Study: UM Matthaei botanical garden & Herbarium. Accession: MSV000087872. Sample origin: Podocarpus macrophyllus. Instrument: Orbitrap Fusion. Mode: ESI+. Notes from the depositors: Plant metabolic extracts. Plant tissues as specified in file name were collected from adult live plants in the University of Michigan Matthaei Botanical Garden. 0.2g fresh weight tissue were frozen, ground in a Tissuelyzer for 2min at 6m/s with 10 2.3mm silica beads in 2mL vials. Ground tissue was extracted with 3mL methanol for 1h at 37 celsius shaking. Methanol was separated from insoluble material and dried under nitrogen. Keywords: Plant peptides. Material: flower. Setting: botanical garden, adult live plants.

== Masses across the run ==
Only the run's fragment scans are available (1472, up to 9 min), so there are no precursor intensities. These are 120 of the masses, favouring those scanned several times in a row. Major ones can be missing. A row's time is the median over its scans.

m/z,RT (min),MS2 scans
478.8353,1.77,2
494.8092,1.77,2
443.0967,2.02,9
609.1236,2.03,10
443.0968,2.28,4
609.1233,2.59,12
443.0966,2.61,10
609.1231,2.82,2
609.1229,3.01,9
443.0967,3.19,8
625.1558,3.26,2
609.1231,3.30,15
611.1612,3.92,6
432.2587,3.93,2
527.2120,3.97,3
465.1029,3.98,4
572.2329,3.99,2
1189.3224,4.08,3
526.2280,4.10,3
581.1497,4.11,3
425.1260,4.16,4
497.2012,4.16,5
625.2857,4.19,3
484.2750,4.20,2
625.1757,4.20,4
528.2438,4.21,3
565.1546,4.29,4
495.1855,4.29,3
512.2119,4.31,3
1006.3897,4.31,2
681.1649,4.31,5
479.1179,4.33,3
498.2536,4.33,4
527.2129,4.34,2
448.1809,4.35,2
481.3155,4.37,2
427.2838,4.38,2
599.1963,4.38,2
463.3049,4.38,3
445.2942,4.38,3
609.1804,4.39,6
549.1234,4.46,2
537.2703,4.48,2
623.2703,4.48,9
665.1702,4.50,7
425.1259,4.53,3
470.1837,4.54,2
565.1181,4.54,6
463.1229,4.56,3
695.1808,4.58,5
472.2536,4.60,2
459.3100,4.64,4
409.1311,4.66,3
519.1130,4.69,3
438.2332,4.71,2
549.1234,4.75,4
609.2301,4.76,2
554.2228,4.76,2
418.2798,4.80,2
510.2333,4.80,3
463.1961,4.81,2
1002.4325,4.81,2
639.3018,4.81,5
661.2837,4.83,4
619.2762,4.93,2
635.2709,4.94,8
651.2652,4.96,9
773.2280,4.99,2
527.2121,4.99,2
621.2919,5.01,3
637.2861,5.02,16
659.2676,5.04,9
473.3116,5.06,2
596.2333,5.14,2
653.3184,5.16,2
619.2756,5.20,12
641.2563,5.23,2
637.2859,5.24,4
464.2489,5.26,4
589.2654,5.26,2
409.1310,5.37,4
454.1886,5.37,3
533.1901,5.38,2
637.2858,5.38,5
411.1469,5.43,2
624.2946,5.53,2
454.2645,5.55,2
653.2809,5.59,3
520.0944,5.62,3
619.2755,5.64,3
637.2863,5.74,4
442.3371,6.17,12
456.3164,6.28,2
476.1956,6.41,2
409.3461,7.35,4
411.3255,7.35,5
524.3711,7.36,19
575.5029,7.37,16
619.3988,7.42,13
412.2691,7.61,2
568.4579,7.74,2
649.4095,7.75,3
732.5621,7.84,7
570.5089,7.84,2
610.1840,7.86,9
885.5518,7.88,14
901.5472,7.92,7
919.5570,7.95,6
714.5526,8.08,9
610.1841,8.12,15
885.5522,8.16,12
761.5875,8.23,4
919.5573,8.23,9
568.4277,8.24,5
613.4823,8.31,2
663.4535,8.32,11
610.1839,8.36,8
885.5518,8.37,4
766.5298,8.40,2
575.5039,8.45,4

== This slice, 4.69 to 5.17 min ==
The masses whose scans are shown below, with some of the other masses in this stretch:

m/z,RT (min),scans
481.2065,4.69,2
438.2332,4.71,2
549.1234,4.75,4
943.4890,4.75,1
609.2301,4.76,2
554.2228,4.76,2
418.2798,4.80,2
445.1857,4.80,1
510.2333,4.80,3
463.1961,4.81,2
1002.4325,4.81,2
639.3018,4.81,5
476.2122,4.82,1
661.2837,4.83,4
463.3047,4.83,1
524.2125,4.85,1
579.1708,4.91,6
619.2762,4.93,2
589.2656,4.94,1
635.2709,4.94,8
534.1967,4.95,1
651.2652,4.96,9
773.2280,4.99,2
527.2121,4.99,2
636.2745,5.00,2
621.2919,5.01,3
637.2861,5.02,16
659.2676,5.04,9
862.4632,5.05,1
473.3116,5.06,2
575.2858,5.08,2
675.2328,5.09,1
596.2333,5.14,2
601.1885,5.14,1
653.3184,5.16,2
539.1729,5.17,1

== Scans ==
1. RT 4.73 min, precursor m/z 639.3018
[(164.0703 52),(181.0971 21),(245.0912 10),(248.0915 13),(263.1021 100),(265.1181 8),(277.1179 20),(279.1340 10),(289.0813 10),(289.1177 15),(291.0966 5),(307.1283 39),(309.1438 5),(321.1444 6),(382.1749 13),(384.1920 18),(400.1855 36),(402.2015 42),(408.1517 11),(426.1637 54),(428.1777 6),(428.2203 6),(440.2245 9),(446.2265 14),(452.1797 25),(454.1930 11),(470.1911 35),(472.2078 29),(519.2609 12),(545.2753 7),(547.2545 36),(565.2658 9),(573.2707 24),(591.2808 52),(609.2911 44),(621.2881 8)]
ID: Neutral losses: CH2O to 609.2911. Formula candidates: C33H43N4O9+ 0.26. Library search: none.

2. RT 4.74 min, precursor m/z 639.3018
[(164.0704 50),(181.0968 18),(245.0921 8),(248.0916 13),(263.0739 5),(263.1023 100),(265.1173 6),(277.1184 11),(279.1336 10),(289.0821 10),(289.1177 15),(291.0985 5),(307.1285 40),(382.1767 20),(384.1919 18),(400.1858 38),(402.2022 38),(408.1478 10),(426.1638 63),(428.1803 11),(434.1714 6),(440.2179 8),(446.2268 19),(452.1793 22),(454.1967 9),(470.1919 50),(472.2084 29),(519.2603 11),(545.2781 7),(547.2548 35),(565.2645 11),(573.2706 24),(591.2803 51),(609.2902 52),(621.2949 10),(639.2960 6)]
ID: Formula candidates: C33H43N4O9+ 0.26. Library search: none.

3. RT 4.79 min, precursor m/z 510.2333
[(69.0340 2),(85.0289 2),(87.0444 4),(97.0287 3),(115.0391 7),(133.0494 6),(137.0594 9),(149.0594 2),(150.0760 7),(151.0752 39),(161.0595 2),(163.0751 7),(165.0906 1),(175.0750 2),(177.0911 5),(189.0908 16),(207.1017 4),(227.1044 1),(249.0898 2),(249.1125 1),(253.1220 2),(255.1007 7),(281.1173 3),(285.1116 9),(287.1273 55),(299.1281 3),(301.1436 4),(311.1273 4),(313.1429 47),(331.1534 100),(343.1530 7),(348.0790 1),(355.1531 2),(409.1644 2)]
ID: [M+NH4]+ of C25H32O10; a weak lead is COc1cc(C2Oc3c(OC)cc(CCCO)cc3C2COC2OCC(O)C(O)C2O)ccc1O or something close to it.
Peak formulas, by exact mass:
  343.1530 = C20H23O5+
  331.1534 = C19H23O5+
  313.1429 = C19H21O4+
  301.1436 = C18H21O4+
  287.1273 = C17H19O4+
  285.1116 = C17H17O4+
  255.1007 = C16H15O3+
  207.1017 = C12H15O3+
  189.0908 = C12H13O2+
  177.0911 = C11H13O2+
  163.0751 = C10H11O2+
  151.0752 = C9H11O2+
  150.0760 = C5H12NO4+
  137.0594 = C8H9O2+
  133.0494 = C5H9O4+
  115.0391 = C5H7O3+
Chance of each structure for C25H32O10 [M+NH4]+:
  0.09 COc1cc(C2Oc3c(OC)cc(CCCO)cc3C2COC2OCC(O)C(O)C2O)ccc1O
  0.03 COc1cc(C2Oc3c(OC)cc(CCCO)cc3C2COC2OC(CO)C(O)C2O)ccc1O
  0.88 other

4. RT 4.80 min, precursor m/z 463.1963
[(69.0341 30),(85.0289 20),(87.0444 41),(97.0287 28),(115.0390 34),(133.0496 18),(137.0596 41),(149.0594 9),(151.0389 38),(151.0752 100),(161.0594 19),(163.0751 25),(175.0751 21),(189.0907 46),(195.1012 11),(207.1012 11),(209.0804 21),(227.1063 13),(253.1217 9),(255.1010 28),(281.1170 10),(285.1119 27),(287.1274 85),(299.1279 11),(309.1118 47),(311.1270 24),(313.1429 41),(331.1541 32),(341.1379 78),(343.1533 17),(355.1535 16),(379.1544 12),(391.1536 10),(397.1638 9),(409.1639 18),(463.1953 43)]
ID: Best ion formula, uncertain: C24H31O9+.
Peak formulas, by exact mass:
  463.1953 = C24H31O9+ (precursor)
  409.1639 = C24H25O6+
  397.1638 = C23H25O6+
  391.1536 = C24H23O5+
  379.1544 = C23H23O5+
  355.1535 = C21H23O5+
  343.1533 = C20H23O5+
  341.1379 = C20H21O5+
  331.1541 = C19H23O5+
  313.1429 = C19H21O4+
  311.1270 = C19H19O4+
  299.1279 = C18H19O4+
  287.1274 = C17H19O4+
  285.1119 = C17H17O4+
  281.1170 = C18H17O3+
  255.1010 = C16H15O3+
  253.1217 = C17H17O2+
  227.1063 = C15H15O2+
  209.0804 = C11H13O4+
  207.1012 = C12H15O3+
  195.1012 = C11H15O3+
  189.0907 = C12H13O2+
  175.0751 = C11H11O2+
  163.0751 = C10H11O2+
  161.0594 = C10H9O2+
  151.0752 = C9H11O2+
  151.0389 = C8H7O3+
  149.0594 = C9H9O2+
  137.0596 = C8H9O2+
  133.0496 = C5H9O4+
  115.0390 = C5H7O3+
  97.0287 = C5H5O2+
  87.0444 = C4H7O2+
  85.0289 = C4H5O2+
  69.0341 = C4H5O+

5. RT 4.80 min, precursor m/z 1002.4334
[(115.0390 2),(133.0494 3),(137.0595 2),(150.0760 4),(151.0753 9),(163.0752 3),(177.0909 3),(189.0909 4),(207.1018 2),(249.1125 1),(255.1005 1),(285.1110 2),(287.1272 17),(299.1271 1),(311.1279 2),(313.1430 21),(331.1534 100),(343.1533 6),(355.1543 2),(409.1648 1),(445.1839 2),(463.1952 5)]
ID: Elutes with scan 3, and the two masses fit one molecule, C25H32O10, as [M+NH4]+ there and [2M+NH4]+ here. Going by this scan only: [2M+NH4]+ of C25H32O10; probably Massonianoside B, COc1cc(C2Oc3c(O)cc(CCCO)cc3C2CO)ccc1OC1OC(C)C(O)C(O)C1O or a near isomer. Another ion of the same compound would help confirm this.
Peak formulas, by exact mass:
  463.1952 = C24H31O9+
  343.1533 = C20H23O5+
  331.1534 = C19H23O5+
  313.1430 = C19H21O4+
  287.1272 = C17H19O4+
  151.0753 = C9H11O2+

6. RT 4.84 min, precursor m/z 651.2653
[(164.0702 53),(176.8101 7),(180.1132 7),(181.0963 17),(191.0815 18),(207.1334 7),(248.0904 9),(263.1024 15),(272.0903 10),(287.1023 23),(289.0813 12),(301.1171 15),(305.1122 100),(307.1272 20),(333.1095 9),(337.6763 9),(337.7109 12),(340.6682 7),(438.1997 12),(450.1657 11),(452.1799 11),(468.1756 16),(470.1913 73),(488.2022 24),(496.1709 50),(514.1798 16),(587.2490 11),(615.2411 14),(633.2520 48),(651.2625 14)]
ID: Likely formula C33H38N4O10 ([M+H]+, ion C33H39N4O10+).
Peak formulas, by exact mass:
  651.2625 = C33H39N4O10+ (precursor)
  587.2490 = C32H35N4O7+
  496.1709 = C25H26N3O8+
  488.2022 = C24H30N3O8+
  470.1913 = C24H28N3O7+
  468.1756 = C24H26N3O7+
  452.1799 = C21H28N2O9+•
  450.1657 = C24H24N3O6+
  438.1997 = C21H30N2O8+•
  305.1122 = C15H17N2O5+
  289.0813 = C14H13N2O5+
  287.1023 = C15H15N2O4+
  263.1024 = C13H15N2O4+
  207.1334 = C8H19N2O4+
  191.0815 = C10H11N2O2+
  181.0963 = C9H13N2O2+
  180.1132 = C9H14N3O+
  164.0702 = C9H10NO2+

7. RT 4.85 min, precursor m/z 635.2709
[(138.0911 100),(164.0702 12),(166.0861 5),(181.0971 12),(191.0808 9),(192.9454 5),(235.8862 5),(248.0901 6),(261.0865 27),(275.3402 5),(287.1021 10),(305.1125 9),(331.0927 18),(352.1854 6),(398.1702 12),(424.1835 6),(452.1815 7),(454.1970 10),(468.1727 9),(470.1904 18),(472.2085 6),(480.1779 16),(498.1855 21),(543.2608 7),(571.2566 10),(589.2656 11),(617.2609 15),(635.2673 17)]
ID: Likely formula C33H38N4O9 ([M+H]+, ion C33H39N4O9+). Class: Tetrapyrroles and derivatives.
Peak formulas, by exact mass:
  635.2673 = C33H39N4O9+ (precursor)
  617.2609 = C33H37N4O8+
  589.2656 = C32H37N4O7+
  571.2566 = C32H35N4O6+
  543.2608 = C31H35N4O5+
  498.1855 = C25H28N3O8+
  472.2085 = C24H30N3O7+
  454.1970 = C24H28N3O6+
  452.1815 = C24H26N3O6+
  398.1702 = C21H24N3O5+
  331.0927 = C16H15N2O6+
  305.1125 = C15H17N2O5+
  287.1021 = C15H15N2O4+
  261.0865 = C13H13N2O4+
  191.0808 = C10H11N2O2+
  181.0971 = C9H13N2O2+
  166.0861 = C9H12NO2+
  164.0702 = C9H10NO2+
  138.0911 = C8H12NO+

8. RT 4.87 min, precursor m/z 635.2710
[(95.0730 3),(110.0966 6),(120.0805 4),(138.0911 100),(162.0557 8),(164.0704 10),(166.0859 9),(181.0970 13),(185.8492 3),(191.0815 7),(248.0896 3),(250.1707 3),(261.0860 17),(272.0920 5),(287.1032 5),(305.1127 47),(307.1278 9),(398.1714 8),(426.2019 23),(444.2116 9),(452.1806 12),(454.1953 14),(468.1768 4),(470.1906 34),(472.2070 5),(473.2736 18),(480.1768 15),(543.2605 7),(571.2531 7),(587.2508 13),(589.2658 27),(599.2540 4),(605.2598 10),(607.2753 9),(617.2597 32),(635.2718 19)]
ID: Likely formula C33H38N4O9 ([M+H]+, ion C33H39N4O9+).
Peak formulas, by exact mass:
  635.2718 = C33H39N4O9+ (precursor)
  617.2597 = C33H37N4O8+
  607.2753 = C32H39N4O8+
  605.2598 = C32H37N4O8+
  589.2658 = C32H37N4O7+
  587.2508 = C32H35N4O7+
  543.2605 = C31H35N4O5+
  480.1768 = C25H26N3O7+
  472.2070 = C24H30N3O7+
  470.1906 = C24H28N3O7+
  468.1768 = C24H26N3O7+
  454.1953 = C21H30N2O9+•
  452.1806 = C24H26N3O6+
  444.2116 = C23H30N3O6+
  426.2019 = C23H28N3O5+
  398.1714 = C21H24N3O5+
  307.1278 = C15H19N2O5+
  305.1127 = C15H17N2O5+
  287.1032 = C15H15N2O4+
  272.0920 = C15H14NO4+
  261.0860 = C13H13N2O4+
  191.0815 = C10H11N2O2+
  181.0970 = C9H13N2O2+
  166.0859 = C9H12NO2+
  164.0704 = C9H10NO2+
  162.0557 = C9H8NO2+
  138.0911 = C8H12NO+
  120.0805 = C8H10N+
  110.0966 = C7H12N+

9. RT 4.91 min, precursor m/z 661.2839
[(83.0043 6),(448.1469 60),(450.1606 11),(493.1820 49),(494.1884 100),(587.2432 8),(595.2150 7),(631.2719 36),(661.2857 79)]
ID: C37H35F2N8O2+ fits the precursor's mass; [M+H]+ of C37H34F2N8O2. Structure not assigned.
Peak formulas, by exact mass:
  661.2857 = C37H35F2N8O2+ (precursor)
  631.2719 = C36H33F2N8O+
  595.2150 = C35H25F2N8+
  494.1884 = C28H22F2N7+

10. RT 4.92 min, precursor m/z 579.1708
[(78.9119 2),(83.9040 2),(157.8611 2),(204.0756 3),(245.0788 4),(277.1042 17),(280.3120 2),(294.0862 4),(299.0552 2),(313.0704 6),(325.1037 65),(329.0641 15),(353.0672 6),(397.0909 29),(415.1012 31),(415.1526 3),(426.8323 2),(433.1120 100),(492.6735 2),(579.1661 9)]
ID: Likely formula C27H30O14 ([M+H]+, ion C27H31O14+). Class: Flavonoids.
Peak formulas, by exact mass:
  579.1661 = C27H31O14+ (precursor)
  433.1120 = C21H21O10+
  415.1012 = C21H19O9+
  397.0909 = C21H17O8+
  313.0704 = C17H13O6+

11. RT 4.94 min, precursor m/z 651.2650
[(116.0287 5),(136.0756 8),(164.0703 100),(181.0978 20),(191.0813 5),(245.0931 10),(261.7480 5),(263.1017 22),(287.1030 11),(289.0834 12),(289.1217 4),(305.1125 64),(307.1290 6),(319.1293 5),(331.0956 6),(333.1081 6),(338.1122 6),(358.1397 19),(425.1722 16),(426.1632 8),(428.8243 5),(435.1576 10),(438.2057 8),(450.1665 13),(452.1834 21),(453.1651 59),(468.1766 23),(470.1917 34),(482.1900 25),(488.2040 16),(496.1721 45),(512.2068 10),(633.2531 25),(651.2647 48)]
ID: Likely formula C33H38N4O10 ([M+H]+, ion C33H39N4O10+).
Peak formulas, by exact mass:
  651.2647 = C33H39N4O10+ (precursor)
  512.2068 = C31H30NO6+
  496.1721 = C25H26N3O8+
  482.1900 = C22H30N2O10+•
  470.1917 = C24H28N3O7+
  468.1766 = C24H26N3O7+
  453.1651 = C24H25N2O7+
  450.1665 = C24H24N3O6+
  438.2057 = C29H28NO3+
  425.1722 = C26H23N3O3+•
  358.1397 = C18H20N3O5+
  333.1081 = C16H17N2O6+
  331.0956 = C21H15O4+
  319.1293 = C16H19N2O5+
  307.1290 = C15H19N2O5+
  305.1125 = C15H17N2O5+
  289.1217 = C20H17O2+
  287.1030 = C15H15N2O4+
  263.1017 = C13H15N2O4+
  191.0813 = C10H11N2O2+
  181.0978 = C9H13N2O2+
  164.0703 = C9H10NO2+
  136.0756 = C8H10NO+

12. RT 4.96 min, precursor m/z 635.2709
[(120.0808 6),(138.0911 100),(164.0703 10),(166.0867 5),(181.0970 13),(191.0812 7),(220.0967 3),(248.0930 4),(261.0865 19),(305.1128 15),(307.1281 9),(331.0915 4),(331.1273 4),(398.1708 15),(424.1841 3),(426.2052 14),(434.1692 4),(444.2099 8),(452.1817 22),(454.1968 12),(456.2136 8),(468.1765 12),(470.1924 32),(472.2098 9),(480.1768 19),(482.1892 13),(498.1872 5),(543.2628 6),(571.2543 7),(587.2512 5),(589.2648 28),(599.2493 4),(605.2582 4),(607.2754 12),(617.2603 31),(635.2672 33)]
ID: Likely formula C33H38N4O9 ([M+H]+, ion C33H39N4O9+). Class: Tetrapyrroles and derivatives.
Peak formulas, by exact mass:
  635.2672 = C33H39N4O9+ (precursor)
  617.2603 = C33H37N4O8+
  607.2754 = C32H39N4O8+
  589.2648 = C32H37N4O7+
  587.2512 = C32H35N4O7+
  571.2543 = C32H35N4O6+
  498.1872 = C25H28N3O8+
  480.1768 = C25H26N3O7+
  470.1924 = C24H28N3O7+
  468.1765 = C24H26N3O7+
  456.2136 = C24H30N3O6+
  454.1968 = C24H28N3O6+
  452.1817 = C24H26N3O6+
  398.1708 = C21H24N3O5+
  331.0915 = C16H15N2O6+
  307.1281 = C15H19N2O5+
  305.1128 = C15H17N2O5+
  261.0865 = C13H13N2O4+
  191.0812 = C10H11N2O2+
  181.0970 = C9H13N2O2+
  166.0867 = C9H12NO2+
  164.0703 = C9H10NO2+
  138.0911 = C8H12NO+
  120.0808 = C8H10N+

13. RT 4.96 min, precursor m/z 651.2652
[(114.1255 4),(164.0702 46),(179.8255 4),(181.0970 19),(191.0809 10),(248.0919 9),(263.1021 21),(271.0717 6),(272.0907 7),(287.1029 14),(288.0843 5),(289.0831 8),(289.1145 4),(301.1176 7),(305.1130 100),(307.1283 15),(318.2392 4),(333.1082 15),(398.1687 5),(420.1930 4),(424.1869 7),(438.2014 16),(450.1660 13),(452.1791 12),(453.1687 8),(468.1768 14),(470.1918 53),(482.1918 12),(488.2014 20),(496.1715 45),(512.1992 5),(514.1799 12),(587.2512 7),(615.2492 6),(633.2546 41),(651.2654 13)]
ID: Likely formula C33H38N4O10 ([M+H]+, ion C33H39N4O10+).
Peak formulas, by exact mass:
  651.2654 = C33H39N4O10+ (precursor)
  633.2546 = C33H37N4O9+
  587.2512 = C32H35N4O7+
  496.1715 = C25H26N3O8+
  488.2014 = C24H30N3O8+
  482.1918 = C25H28N3O7+
  470.1918 = C24H28N3O7+
  468.1768 = C24H26N3O7+
  453.1687 = C29H25O5+
  452.1791 = C21H28N2O9+•
  450.1660 = C24H24N3O6+
  438.2014 = C24H28N3O5+
  424.1869 = C23H26N3O5+
  333.1082 = C16H17N2O6+
  307.1283 = C15H19N2O5+
  305.1130 = C15H17N2O5+
  301.1176 = C16H17N2O4+
  289.1145 = C10H17N4O6+
  287.1029 = C15H15N2O4+
  271.0717 = C14H11N2O4+
  263.1021 = C13H15N2O4+
  248.0919 = C13H14NO4+
  191.0809 = C10H11N2O2+
  181.0970 = C9H13N2O2+
  164.0702 = C9H10NO2+

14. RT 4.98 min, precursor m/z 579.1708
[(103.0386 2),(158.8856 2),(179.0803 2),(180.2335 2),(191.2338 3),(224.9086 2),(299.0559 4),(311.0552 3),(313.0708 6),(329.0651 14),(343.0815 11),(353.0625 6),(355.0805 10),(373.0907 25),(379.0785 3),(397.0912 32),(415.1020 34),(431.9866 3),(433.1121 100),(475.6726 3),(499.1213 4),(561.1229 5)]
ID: [M+H]+ of C27H30O14; a weak lead is Vitexin-2''-O-rhamnoside, CC1OC(OC2C(c3c(O)cc(O)c4c(=O)cc(-c5ccc(O)cc5)oc34)OC(CO)C(O)C2O)C(O)C(O)C1O or something close to it.
Peak formulas, by exact mass:
  433.1121 = C21H21O10+
  415.1020 = C21H19O9+
  397.0912 = C21H17O8+
  373.0907 = C19H17O8+
  355.0805 = C19H15O7+
  343.0815 = C18H15O7+
  329.0651 = C17H13O7+
  313.0708 = C17H13O6+
  299.0559 = C16H11O6+

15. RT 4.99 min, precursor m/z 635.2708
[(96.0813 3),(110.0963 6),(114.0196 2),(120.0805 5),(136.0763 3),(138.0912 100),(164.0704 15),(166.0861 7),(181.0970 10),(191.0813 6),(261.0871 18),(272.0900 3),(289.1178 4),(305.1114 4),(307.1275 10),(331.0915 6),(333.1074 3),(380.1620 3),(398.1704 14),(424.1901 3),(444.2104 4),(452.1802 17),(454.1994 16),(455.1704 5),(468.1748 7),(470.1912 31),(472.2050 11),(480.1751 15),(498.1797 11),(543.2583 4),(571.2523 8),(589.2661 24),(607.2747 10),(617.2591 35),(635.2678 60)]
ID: Likely formula C33H38N4O9 ([M+H]+, ion C33H39N4O9+). Class: Tetrapyrroles and derivatives.
Peak formulas, by exact mass:
  635.2678 = C33H39N4O9+ (precursor)
  617.2591 = C33H37N4O8+
  607.2747 = C32H39N4O8+
  589.2661 = C32H37N4O7+
  498.1797 = C29H26N2O6+•
  480.1751 = C25H26N3O7+
  470.1912 = C24H28N3O7+
  452.1802 = C24H26N3O6+
  398.1704 = C21H24N3O5+
  331.0915 = C16H15N2O6+
  261.0871 = C13H13N2O4+
  191.0813 = C10H11N2O2+
  181.0970 = C9H13N2O2+
  166.0861 = C9H12NO2+
  164.0704 = C9H10NO2+
  138.0912 = C8H12NO+
  120.0805 = C8H10N+
  110.0963 = C7H12N+

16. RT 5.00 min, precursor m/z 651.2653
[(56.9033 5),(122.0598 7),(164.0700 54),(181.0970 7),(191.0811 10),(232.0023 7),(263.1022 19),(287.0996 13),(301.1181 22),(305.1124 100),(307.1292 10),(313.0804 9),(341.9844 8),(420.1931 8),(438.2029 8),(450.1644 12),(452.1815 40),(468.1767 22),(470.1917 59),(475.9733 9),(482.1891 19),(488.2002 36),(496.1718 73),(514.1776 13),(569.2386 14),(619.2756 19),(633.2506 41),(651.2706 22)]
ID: Likely formula C33H38N4O10 ([M+H]+, ion C33H39N4O10+).
Peak formulas, by exact mass:
  651.2706 = C33H39N4O10+ (precursor)
  496.1718 = C25H26N3O8+
  482.1891 = C22H30N2O10+•
  470.1917 = C24H28N3O7+
  468.1767 = C24H26N3O7+
  452.1815 = C24H26N3O6+
  450.1644 = C24H24N3O6+
  438.2029 = C24H28N3O5+
  307.1292 = C15H19N2O5+
  305.1124 = C15H17N2O5+
  301.1181 = C16H17N2O4+
  287.0996 = C12H17NO7+•
  263.1022 = C13H15N2O4+
  191.0811 = C10H11N2O2+
  181.0970 = C9H13N2O2+
  164.0700 = C9H10NO2+
  122.0598 = C7H8NO+

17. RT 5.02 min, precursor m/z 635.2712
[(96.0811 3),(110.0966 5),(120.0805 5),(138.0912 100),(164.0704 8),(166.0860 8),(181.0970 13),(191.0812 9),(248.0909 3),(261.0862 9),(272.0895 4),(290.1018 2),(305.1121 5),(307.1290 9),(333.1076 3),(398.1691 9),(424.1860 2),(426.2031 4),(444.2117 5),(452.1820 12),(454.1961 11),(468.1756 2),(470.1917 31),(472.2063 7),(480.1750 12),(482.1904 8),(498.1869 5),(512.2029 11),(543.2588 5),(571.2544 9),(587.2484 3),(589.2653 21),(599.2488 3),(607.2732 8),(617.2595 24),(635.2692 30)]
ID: Likely formula C33H38N4O9 ([M+H]+, ion C33H39N4O9+).
Peak formulas, by exact mass:
  635.2692 = C33H39N4O9+ (precursor)
  617.2595 = C33H37N4O8+
  589.2653 = C32H37N4O7+
  571.2544 = C32H35N4O6+
  512.2029 = C26H30N3O8+
  498.1869 = C25H28N3O8+
  480.1750 = C25H26N3O7+
  472.2063 = C24H30N3O7+
  470.1917 = C24H28N3O7+
  454.1961 = C24H28N3O6+
  452.1820 = C24H26N3O6+
  444.2117 = C23H30N3O6+
  426.2031 = C23H28N3O5+
  307.1290 = C15H19N2O5+
  261.0862 = C13H13N2O4+
  191.0812 = C10H11N2O2+
  181.0970 = C9H13N2O2+
  166.0860 = C9H12NO2+
  164.0704 = C9H10NO2+
  138.0912 = C8H12NO+
  120.0805 = C8H10N+
  110.0966 = C7H12N+

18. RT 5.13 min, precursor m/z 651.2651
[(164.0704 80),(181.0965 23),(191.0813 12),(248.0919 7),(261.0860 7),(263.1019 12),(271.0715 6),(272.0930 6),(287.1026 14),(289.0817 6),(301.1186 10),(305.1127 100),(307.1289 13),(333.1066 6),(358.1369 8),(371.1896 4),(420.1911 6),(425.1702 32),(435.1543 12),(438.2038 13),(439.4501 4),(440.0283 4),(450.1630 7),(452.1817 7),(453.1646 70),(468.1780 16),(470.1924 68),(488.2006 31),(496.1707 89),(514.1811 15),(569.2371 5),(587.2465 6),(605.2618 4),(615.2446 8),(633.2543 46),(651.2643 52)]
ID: Likely formula C33H38N4O10 ([M+H]+, ion C33H39N4O10+).
Peak formulas, by exact mass:
  651.2643 = C33H39N4O10+ (precursor)
  633.2543 = C33H37N4O9+
  615.2446 = C33H35N4O8+
  605.2618 = C32H37N4O8+
  569.2371 = C31H37O10+
  514.1811 = C25H28N3O9+
  496.1707 = C25H26N3O8+
  470.1924 = C24H28N3O7+
  453.1646 = C24H25N2O7+
  452.1817 = C24H26N3O6+
  435.1543 = C24H23N2O6+
  425.1702 = C23H25N2O6+
  420.1911 = C24H26N3O4+
  307.1289 = C15H19N2O5+
  305.1127 = C15H17N2O5+
  301.1186 = C16H17N2O4+
  289.0817 = C14H13N2O5+
  287.1026 = C15H15N2O4+
  271.0715 = C14H11N2O4+
  263.1019 = C13H15N2O4+
  261.0860 = C13H13N2O4+
  248.0919 = C13H14NO4+
  191.0813 = C10H11N2O2+
  181.0965 = C9H13N2O2+
  164.0704 = C9H10NO2+

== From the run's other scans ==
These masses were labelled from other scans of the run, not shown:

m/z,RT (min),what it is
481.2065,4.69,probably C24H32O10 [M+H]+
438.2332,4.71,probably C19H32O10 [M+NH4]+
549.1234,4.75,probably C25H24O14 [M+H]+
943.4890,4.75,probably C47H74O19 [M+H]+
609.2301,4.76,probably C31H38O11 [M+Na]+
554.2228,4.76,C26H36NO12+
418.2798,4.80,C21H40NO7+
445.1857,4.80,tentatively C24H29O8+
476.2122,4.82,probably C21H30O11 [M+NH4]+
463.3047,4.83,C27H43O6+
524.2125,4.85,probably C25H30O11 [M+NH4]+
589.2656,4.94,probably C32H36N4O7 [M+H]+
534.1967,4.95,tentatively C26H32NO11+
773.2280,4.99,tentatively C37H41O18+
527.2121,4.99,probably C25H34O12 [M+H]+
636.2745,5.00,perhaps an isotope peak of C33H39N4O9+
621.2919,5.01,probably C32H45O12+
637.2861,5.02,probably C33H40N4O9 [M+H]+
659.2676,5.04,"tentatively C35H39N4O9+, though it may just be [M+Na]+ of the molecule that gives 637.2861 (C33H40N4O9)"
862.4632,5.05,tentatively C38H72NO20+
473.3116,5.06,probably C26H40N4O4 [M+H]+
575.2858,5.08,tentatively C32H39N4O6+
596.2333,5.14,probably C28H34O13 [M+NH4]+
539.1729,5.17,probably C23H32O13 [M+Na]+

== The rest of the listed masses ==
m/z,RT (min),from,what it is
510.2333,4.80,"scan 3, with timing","tentatively COc1cc(C2Oc3c(OC)cc(CCCO)cc3C2COC2OCC(O)C(O)C2O)ccc1O or an isomer, C25H32O10 [M+NH4]+, though it may just be [M+NH4]+ of the molecule that gives 1002.4325 (likely Massonianoside B or an isomer)"
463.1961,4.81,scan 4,tentatively C24H31O9+
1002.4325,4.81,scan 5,"likely Massonianoside B or an isomer, C25H32O10 [2M+NH4]+"
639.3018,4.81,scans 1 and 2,unassigned
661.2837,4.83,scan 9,probably C37H34F2N8O2 [M+H]+
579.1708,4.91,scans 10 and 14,"tentatively Vitexin-2''-O-rhamnoside or an isomer, C27H30O14 [M+H]+"
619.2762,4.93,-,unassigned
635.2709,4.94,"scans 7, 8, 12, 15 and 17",probably C33H38N4O9 [M+H]+
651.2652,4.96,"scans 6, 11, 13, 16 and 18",probably C33H38N4O10 [M+H]+
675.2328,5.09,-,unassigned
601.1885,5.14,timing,probably [M+Na]+ of the molecule that gives 596.2333 (C28H34O13)
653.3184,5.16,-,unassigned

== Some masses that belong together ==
- At 5.14 min, 2 masses probably come from one molecule, C28H34O13: 596.2333 [M+NH4]+ and 601.1885 [M+Na]+.